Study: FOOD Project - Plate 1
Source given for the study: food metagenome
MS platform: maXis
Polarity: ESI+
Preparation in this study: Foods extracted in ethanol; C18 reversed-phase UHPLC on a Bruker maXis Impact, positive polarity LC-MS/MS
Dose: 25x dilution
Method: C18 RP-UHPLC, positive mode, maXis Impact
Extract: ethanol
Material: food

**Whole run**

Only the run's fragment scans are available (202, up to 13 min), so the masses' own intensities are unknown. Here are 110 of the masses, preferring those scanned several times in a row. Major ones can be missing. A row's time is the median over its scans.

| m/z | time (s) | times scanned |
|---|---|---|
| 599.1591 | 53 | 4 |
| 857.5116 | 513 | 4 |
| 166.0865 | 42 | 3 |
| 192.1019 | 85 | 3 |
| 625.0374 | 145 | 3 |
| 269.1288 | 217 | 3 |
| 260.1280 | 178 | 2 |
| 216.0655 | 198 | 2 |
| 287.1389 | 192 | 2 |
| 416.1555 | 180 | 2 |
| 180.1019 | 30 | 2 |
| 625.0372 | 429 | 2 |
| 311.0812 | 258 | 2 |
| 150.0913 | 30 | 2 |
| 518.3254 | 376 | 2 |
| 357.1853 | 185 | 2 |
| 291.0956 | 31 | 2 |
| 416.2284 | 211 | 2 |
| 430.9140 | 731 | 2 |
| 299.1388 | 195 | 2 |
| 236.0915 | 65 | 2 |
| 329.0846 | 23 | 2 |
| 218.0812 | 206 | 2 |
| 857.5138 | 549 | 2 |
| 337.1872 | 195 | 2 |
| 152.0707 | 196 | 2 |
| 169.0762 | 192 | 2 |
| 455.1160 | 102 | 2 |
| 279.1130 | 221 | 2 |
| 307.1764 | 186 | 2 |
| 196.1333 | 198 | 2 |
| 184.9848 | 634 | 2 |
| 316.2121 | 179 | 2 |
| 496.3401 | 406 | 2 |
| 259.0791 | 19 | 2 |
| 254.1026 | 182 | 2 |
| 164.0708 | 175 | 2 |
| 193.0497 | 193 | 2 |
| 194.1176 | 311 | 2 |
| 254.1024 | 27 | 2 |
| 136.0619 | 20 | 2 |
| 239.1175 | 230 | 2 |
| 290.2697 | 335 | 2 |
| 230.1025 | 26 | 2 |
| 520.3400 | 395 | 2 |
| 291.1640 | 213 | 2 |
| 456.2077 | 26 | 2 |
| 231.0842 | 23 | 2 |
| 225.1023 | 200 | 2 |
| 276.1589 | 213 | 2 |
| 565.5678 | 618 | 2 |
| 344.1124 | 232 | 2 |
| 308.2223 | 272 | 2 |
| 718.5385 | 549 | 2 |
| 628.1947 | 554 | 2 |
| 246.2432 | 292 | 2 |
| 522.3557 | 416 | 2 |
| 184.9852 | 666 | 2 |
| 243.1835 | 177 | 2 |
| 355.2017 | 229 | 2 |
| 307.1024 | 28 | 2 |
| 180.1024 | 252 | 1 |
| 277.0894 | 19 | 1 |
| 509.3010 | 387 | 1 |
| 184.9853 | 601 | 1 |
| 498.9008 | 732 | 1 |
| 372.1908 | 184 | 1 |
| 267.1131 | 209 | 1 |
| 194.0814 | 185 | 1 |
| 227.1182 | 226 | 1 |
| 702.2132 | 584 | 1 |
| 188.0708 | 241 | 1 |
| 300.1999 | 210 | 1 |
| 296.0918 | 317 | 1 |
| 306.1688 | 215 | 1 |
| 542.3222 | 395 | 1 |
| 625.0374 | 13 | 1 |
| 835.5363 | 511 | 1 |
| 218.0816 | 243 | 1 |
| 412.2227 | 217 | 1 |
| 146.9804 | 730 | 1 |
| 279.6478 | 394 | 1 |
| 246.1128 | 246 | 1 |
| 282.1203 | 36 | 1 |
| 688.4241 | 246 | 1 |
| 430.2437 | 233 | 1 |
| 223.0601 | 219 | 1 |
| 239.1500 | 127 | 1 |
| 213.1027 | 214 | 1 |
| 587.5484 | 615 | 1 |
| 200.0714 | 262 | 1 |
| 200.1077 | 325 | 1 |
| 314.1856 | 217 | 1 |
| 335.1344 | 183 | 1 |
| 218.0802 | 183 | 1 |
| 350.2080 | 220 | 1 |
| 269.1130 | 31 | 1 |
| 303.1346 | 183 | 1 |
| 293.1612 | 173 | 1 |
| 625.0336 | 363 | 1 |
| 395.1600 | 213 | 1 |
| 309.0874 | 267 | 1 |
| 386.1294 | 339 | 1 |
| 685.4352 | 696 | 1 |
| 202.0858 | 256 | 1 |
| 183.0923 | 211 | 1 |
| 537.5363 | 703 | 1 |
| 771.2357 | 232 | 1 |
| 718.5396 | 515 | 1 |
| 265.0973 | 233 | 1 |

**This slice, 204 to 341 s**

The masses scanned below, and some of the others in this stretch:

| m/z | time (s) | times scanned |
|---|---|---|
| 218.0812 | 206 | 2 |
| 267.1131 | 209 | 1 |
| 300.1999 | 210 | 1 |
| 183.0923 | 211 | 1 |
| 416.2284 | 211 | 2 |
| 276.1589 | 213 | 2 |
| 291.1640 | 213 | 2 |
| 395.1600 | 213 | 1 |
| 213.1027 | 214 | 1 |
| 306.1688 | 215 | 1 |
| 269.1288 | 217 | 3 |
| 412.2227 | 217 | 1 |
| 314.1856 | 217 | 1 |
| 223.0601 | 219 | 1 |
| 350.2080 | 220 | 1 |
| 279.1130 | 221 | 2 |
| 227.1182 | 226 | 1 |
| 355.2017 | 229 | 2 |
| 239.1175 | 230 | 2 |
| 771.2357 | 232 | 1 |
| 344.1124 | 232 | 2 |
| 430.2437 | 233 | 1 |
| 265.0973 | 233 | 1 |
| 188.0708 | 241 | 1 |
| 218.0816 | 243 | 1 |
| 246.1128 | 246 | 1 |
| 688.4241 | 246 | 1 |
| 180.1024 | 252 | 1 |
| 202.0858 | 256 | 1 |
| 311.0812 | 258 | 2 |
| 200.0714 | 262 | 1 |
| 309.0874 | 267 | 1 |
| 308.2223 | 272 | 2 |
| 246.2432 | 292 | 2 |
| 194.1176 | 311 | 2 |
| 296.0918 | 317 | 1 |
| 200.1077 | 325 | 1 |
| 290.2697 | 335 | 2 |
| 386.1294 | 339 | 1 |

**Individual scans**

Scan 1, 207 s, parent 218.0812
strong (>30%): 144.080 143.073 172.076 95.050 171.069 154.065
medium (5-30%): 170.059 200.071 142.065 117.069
C12H12NO3+; most likely C12H11NO3 as [M+H]+. No structure assigned. Confidence 0.95.
Peak formulas, by exact mass:
200.071 = C12H10NO2+
172.076 = C11H10NO+
171.069 = C11H9NO+•
154.065 = C11H8N+
144.080 = C10H10N+
143.073 = C10H9N+•
142.065 = C10H8N+
117.069 = C9H9+
95.050 = C6H7O+

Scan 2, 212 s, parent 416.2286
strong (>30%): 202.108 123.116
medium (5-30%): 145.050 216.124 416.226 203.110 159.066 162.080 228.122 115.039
C20H34NO8+; most likely C20H33NO8 as [M+H]+. No structure assigned. Confidence 0.93.
Ranked candidates for C20H33NO8 [M+H]+:
COC(=O)CCC(=O)OC1CC(C)(C)N(CCOC(=O)CCC(=O)O)C(C)(C)C1 (in silico) 21%
not listed 79%
Peak formulas, by exact mass:
416.226 = precursor
228.122 = C11H18NO4+
216.124 = C10H18NO4+
202.108 = C9H16NO4+
145.050 = C6H9O4+
123.116 = C9H15+
115.039 = C5H7O3+

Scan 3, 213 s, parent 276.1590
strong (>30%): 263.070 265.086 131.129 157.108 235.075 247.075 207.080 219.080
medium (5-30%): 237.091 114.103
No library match. No confident formula. Low-mass fragments fit 157.108 C6H13N4O+, 131.129 C5H15N4+.

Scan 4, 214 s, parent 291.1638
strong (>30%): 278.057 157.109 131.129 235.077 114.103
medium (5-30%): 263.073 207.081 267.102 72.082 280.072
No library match. No confident formula. Low-mass fragments fit 131.129 C5H15N4+, 72.082 C4H10N+.

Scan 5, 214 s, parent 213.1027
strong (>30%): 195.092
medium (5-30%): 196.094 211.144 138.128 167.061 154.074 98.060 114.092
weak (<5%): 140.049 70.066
C13H13N2O+; most likely C13H12N2O as [M+H]+. No structure assigned. Confidence 0.97.
Ranked candidates for C13H12N2O [M+H]+:
Cordysinin C, CC(O)c1nccc2c1[nH]c1ccccc12 24%
2-(9H-beta-Carbolin-1-yl)ethanol, OCCc1nccc2c1[nH]c1ccccc12 17%
2-(1H-perimidin-2-yl)ethanol, OCCC1=Nc2cccc3cccc(c23)N1 6%
1-(1H-perimidin-2-yl)ethanol, CC(O)C1=Nc2cccc3cccc(c23)N1 5%
not listed 48%
Peak formulas, by exact mass:
195.092 = C13H11N2+
167.061 = C11H7N2+
98.060 = C5H8NO+

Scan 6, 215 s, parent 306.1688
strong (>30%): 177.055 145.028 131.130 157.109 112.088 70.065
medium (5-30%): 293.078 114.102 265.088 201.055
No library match. Ranked ion formulas (unconfirmed): C17H24NO4+ 0.27. Low-mass fragments fit 114.102 C5H12N3+, 70.065 C4H8N+. Commonly read as 70.065 (proline immonium), though other structures fit.

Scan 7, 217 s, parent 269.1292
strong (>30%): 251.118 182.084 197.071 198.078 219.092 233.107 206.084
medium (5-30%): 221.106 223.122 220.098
[M+H]+ of C16H16N2O2; a weak lead is 5-(9H-pyrido[3,4-b]indol-1-yl)pent-2-ene-1,5-diol, OCC=CCC(O)c1nccc2c1[nH]c1ccccc12 or something close to it. Confidence 0.50. Likely class: Harmala alkaloids.
Ranked candidates for C16H16N2O2 [M+H]+:
5-(9H-pyrido[3,4-b]indol-1-yl)pent-2-ene-1,5-diol, OCC=CCC(O)c1nccc2c1[nH]c1ccccc12 40%
[(2R,5S)-5-(9H-pyrido[3,4-b]indol-1-yl)oxolan-2-yl]methanol, OCC1CCC(c2nccc3c2[nH]c2ccccc23)O1 8%
C=C(CO)CC(O)c1nccc2c1[nH]c1ccccc12 (in silico) 4%
not listed 48%
Peak formulas, by exact mass:
251.118 = C16H15N2O+
233.107 = C16H13N2+
223.122 = C15H15N2+
221.106 = C15H13N2+
219.092 = C15H11N2+
206.084 = C14H10N2+•
198.078 = C12H10N2O+•
197.071 = C12H9N2O+
182.084 = C12H10N2+•

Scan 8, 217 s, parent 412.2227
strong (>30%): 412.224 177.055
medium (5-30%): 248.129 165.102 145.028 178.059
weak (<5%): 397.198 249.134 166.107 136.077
Composition C23H30N3O4+; not identified further. Confidence 0.91.
Peak formulas, by exact mass:
412.224 = precursor
248.129 = C14H18NO3+
177.055 = C10H9O3+
165.102 = C9H13N2O+
145.028 = C9H5O2+

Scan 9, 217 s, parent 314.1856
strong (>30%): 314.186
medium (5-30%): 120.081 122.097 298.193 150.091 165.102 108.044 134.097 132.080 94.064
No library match. No confident formula. Low-mass fragments fit 134.097 C9H12N+, 122.097 C8H12N+, 120.081 C8H10N+. Commonly read as 120.081 (phenylalanine immonium), though other structures fit.

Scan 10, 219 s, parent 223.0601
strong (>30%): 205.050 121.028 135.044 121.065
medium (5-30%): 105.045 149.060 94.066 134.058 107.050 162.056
C11H11O5+; most likely C11H10O5 as [M+H]+. No structure assigned. Confidence 0.95.
Peak formulas, by exact mass:
205.050 = C11H9O4+
149.060 = C9H9O2+
135.044 = C8H7O2+
121.065 = C8H9O+
121.028 = C7H5O2+
107.050 = C7H7O+

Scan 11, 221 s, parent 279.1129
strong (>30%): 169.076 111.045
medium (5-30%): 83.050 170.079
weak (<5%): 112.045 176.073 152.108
Tentative composition C17H15N2O2+. Confidence 0.67.
Ranked candidates for C17H14N2O2 [M+H]+:
2-(3-naphthalen-1-yl-1,2,4-oxadiazol-5-yl)cyclopentan-1-one, O=C1CCCC1c1nc(-c2cccc3ccccc23)no1 19%
2-(3-naphthalen-2-yl-1,2,4-oxadiazol-5-yl)cyclopentan-1-one, O=C1CCCC1c1nc(-c2ccc3ccccc3c2)no1 4%
OCc1ccc(Cn2c3ccccc3c3ccncc32)o1 (in silico) 3%
Cc1ccc(C(O)n2c3ccccc3c3ccncc32)o1 (in silico) 3%
not listed 71%
Peak formulas, by exact mass:
169.076 = C11H9N2+
111.045 = C6H7O2+
83.050 = C5H7O+

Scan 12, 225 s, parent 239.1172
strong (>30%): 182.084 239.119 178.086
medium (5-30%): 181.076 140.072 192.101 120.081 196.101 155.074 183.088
C15H15N2O+; most likely C15H14N2O as [M+H]+. No structure assigned. This scan alone may not settle the call. Confidence 0.76.
Ranked candidates for C15H14N2O [M+H]+:
1-(9H-pyrido[3,4-b]indol-1-yl)but-3-en-1-ol, C=CCC(O)c1nccc2c1[nH]c1ccccc12 33%
CC1CC(O)c2ccc3c([nH]c4cccnc43)c21 3%
2,3,4,6-tetrahydro-1H-indolo[2,3-b]quinolin-1-ol, OC1CCCc2nc3[nH]c4ccccc4c3cc21 3%
not listed 61%
Peak formulas, by exact mass:
239.119 = precursor
196.101 = C13H12N2+•
182.084 = C12H10N2+•
181.076 = C12H9N2+
120.081 = C8H10N+

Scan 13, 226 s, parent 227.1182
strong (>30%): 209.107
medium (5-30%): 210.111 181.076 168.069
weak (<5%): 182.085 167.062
Composition C14H15N2O+; not identified further. Confidence 1.00.
Peak formulas, by exact mass:
209.107 = C14H13N2+
181.076 = C12H9N2+

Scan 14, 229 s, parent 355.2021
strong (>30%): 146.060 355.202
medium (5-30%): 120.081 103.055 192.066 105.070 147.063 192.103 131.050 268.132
Composition C21H27N2O3+; not identified further. Confidence 0.99.
Peak formulas, by exact mass:
355.202 = precursor
268.132 = C17H18NO2+
192.066 = C10H10NO3+
146.060 = C9H8NO+
131.050 = C9H7O+
120.081 = C8H10N+
105.070 = C8H9+
103.055 = C8H7+

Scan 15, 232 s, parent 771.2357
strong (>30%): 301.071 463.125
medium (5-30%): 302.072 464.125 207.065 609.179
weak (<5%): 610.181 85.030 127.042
[M+H]+ of C34H42O20; a weak lead is COc1ccc(-c2cc(=O)c3c(O)cc(OC4OC(COC5OC(C)C(O)C(O)C5O)C(OC5OC(CO)C(O)C(O)C5O)C(O)C4O)cc3o2)cc1O or something close to it. Confidence 0.51. Likely class: Flavonoids.
Peak formulas, by exact mass:
609.179 = C28H33O15+
463.125 = C22H23O11+
301.071 = C16H13O6+
207.065 = C11H11O4+

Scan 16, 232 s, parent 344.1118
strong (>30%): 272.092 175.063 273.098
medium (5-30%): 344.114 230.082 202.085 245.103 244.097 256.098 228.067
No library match. Ranked ion formulas (unconfirmed): C16H19NNaO6+ 0.10.

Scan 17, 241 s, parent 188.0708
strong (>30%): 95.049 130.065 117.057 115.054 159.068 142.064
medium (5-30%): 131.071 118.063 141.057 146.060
Composition C11H10NO2+; not identified further. Confidence 0.99.
Peak formulas, by exact mass:
159.068 = C10H9NO+•
146.060 = C9H8NO+
141.057 = C10H7N+•
130.065 = C9H8N+
117.057 = C8H7N+•
115.054 = C9H7+
95.049 = C6H7O+

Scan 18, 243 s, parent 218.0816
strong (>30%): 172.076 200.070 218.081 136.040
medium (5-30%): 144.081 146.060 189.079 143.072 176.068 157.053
Composition C12H12NO3+; not identified further. Confidence 0.99.
Peak formulas, by exact mass:
218.081 = precursor
200.070 = C12H10NO2+
189.079 = C11H11NO2+•
172.076 = C11H10NO+
157.053 = C10H7NO+•
146.060 = C9H8NO+
144.081 = C10H10N+
143.072 = C10H9N+•
136.040 = C7H6NO2+

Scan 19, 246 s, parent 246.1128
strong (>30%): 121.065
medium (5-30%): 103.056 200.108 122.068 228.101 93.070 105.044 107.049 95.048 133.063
Composition C14H16NO3+; not identified further. Confidence 1.00.
Peak formulas, by exact mass:
228.101 = C14H14NO2+
200.108 = C13H14NO+
121.065 = C8H9O+
107.049 = C7H7O+
93.070 = C7H9+

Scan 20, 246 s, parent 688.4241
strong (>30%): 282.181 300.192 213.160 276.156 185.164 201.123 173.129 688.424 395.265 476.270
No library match. No confident formula.

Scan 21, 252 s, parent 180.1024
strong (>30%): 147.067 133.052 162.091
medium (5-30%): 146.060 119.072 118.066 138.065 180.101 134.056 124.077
C10H14NO2+; most likely C10H13NO2 as [M+H]+. No structure assigned. Confidence 0.91.
Peak formulas, by exact mass:
180.101 = precursor
162.091 = C10H12NO+
146.060 = C9H8NO+
133.052 = C8H7NO+•
119.072 = C8H9N+•
118.066 = C8H8N+

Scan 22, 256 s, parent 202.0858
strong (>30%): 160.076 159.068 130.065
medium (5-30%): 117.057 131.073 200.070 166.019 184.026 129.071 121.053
C12H12NO2+; most likely C12H11NO2 as [M+H]+. No structure assigned. Confidence 0.82.
Ranked candidates for C12H11NO2 [M+H]+:
2-(2-oxopropyl)-1H-quinolin-4-one, CC(=O)Cc1cc(=O)c2ccccc2[nH]1 12%
not listed 88%
Peak formulas, by exact mass:
160.076 = C10H10NO+
159.068 = C10H9NO+•
131.073 = C9H9N+•
130.065 = C9H8N+
117.057 = C8H7N+•

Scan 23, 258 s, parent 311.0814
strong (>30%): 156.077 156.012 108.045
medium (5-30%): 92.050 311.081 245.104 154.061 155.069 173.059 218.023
Likely Sulfadimethoxine, COc1cc(NS(=O)(=O)c2ccc(N)cc2)nc(OC)n1 (C12H14N4O4S, [M+H]+). Confidence 0.79. Likely class: Benzene and substituted derivatives.
Ranked candidates for C12H14N4O4S [M+H]+:
Sulfadimethoxine, COc1cc(NS(=O)(=O)c2ccc(N)cc2)nc(OC)n1 79%
sulphamoprine, COc1cc(OC)nc(NS(=O)(=O)c2ccc(N)cc2)n1 9%
Sulfadoxine, COc1ncnc(NS(=O)(=O)c2ccc(N)cc2)c1OC 5%
not listed 7%
Peak formulas, by exact mass:
311.081 = precursor
245.104 = C12H13N4O2+
218.023 = C6H8N3O4S+ from *S(=O)(=O)Nc1cc(OC)nc(OC)n1
156.077 = C6H10N3O2+ from *Nc1cc(OC)nc(OC)n1
156.012 = C6H6NO2S+ from *S(=O)(=O)c1ccc(N)cc1
154.061 = C6H8N3O2+ from *Nc1cc(OC)nc(OC)n1
108.045 = C6H6NO+
92.050 = C6H6N+ from *c1ccc(N)cc1

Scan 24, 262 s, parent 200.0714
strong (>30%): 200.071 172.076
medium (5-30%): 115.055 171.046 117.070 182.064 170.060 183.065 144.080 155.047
C12H10NO2+; most likely C12H9NO2 as [M+H]+. No structure assigned. Confidence 0.70.
Peak formulas, by exact mass:
200.071 = precursor
172.076 = C11H10NO+
170.060 = C11H8NO+
117.070 = C9H9+
115.055 = C9H7+

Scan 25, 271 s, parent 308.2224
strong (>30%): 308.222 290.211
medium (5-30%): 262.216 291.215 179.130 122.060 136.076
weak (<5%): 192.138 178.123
C18H30NO3+; most likely C18H29NO3 as [M+H]+. No structure assigned. Confidence 1.00. Likely class: Pyridines and derivatives.
Peak formulas, by exact mass:
308.222 = precursor
290.211 = C18H28NO2+
262.216 = C17H28NO+
192.138 = C12H18NO+
179.130 = C11H17NO+•
136.076 = C8H10NO+
122.060 = C7H8NO+

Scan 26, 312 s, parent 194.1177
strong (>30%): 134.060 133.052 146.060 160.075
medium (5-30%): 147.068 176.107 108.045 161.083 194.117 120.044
C11H16NO2+; most likely C11H15NO2 as [M+H]+. No structure assigned. Confidence 0.99.
Peak formulas, by exact mass:
194.117 = precursor
176.107 = C11H14NO+
161.083 = C10H11NO+•
160.075 = C10H10NO+
147.068 = C9H9NO+•
146.060 = C9H8NO+
134.060 = C8H8NO+
133.052 = C8H7NO+•
120.044 = C7H6NO+
108.045 = C6H6NO+

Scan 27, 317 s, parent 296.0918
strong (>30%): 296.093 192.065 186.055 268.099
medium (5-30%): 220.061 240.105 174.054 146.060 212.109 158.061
Tentative composition C17H14NO4+. Confidence 0.83.
Peak formulas, by exact mass:
296.093 = precursor
220.061 = C11H10NO4+
212.109 = C14H14NO+
192.065 = C10H10NO3+
186.055 = C11H8NO2+
158.061 = C10H8NO+
146.060 = C9H8NO+

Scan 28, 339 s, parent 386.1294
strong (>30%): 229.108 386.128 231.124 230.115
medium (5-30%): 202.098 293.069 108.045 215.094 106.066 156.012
C18H20N5O3S+; most likely C18H19N5O3S as [M+H]+. No structure assigned. Confidence 0.99. Likely class: Benzene and substituted derivatives.
Ranked candidates for C18H19N5O3S [M+H]+:
Nc1ccc(S(=O)(=O)Nc2nc3ccccc3nc2N2CCOCC2)cc1 11%
not listed 89%
Peak formulas, by exact mass:
386.128 = precursor
293.069 = C12H13N4O3S+
231.124 = C12H15N4O+
229.108 = C12H13N4O+
202.098 = C11H12N3O+
156.012 = C6H6NO2S+
108.045 = C6H6NO+
106.066 = C7H8N+

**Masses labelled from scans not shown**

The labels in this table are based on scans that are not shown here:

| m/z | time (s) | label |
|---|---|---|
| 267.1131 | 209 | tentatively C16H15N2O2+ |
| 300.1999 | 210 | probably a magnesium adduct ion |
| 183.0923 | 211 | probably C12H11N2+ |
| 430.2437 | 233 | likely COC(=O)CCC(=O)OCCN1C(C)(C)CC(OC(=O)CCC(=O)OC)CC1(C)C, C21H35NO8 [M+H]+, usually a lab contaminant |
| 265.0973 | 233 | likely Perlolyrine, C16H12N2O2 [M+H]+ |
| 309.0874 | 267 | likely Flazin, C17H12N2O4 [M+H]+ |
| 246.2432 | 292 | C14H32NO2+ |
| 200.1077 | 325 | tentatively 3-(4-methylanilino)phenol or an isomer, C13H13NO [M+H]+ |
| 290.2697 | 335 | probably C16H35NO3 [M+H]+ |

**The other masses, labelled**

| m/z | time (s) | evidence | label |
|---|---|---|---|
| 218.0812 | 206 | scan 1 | probably C12H11NO3 [M+H]+ |
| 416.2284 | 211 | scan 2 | probably C20H33NO8 [M+H]+ |
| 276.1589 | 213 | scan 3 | unknown |
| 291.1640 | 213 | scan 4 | unknown |
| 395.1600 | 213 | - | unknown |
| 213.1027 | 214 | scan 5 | probably C13H12N2O [M+H]+ |
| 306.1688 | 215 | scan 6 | unknown |
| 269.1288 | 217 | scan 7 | tentatively 5-(9H-pyrido[3,4-b]indol-1-yl)pent-2-ene-1,5-diol or an isomer, C16H16N2O2 [M+H]+ |
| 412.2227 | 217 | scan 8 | C23H30N3O4+ |
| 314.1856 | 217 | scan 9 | unknown |
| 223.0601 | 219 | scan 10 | probably C11H10O5 [M+H]+ |
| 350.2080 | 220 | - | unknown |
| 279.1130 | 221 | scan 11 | tentatively C17H15N2O2+ |
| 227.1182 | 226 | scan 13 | C14H15N2O+ |
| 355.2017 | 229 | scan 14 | C21H27N2O3+ |
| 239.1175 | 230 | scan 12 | probably C15H14N2O [M+H]+ |
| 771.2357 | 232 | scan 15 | tentatively COc1ccc(-c2cc(=O)c3c(O)cc(OC4OC(COC5OC(C)C(O)C(O)C5O)C(OC5OC(CO)C(O)C(O)C5O)C(O)C4O)cc3o2)cc1O or an isomer, C34H42O20 [M+H]+ |
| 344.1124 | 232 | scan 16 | unknown |
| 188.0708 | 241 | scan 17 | C11H10NO2+ |
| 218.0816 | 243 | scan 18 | C12H12NO3+ |
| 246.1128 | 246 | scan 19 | C14H16NO3+ |
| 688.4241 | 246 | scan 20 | unknown |
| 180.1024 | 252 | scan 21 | probably C10H13NO2 [M+H]+ |
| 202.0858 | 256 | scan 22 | probably C12H11NO2 [M+H]+ |
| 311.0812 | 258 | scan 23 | likely Sulfadimethoxine, C12H14N4O4S [M+H]+, often an added standard |
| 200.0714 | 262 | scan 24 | probably C12H9NO2 [M+H]+ |
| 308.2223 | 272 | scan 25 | probably C18H29NO3 [M+H]+ |
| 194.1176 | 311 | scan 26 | probably C11H15NO2 [M+H]+ |
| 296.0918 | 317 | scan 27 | tentatively C17H14NO4+ |
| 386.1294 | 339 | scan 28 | probably C18H19N5O3S [M+H]+ |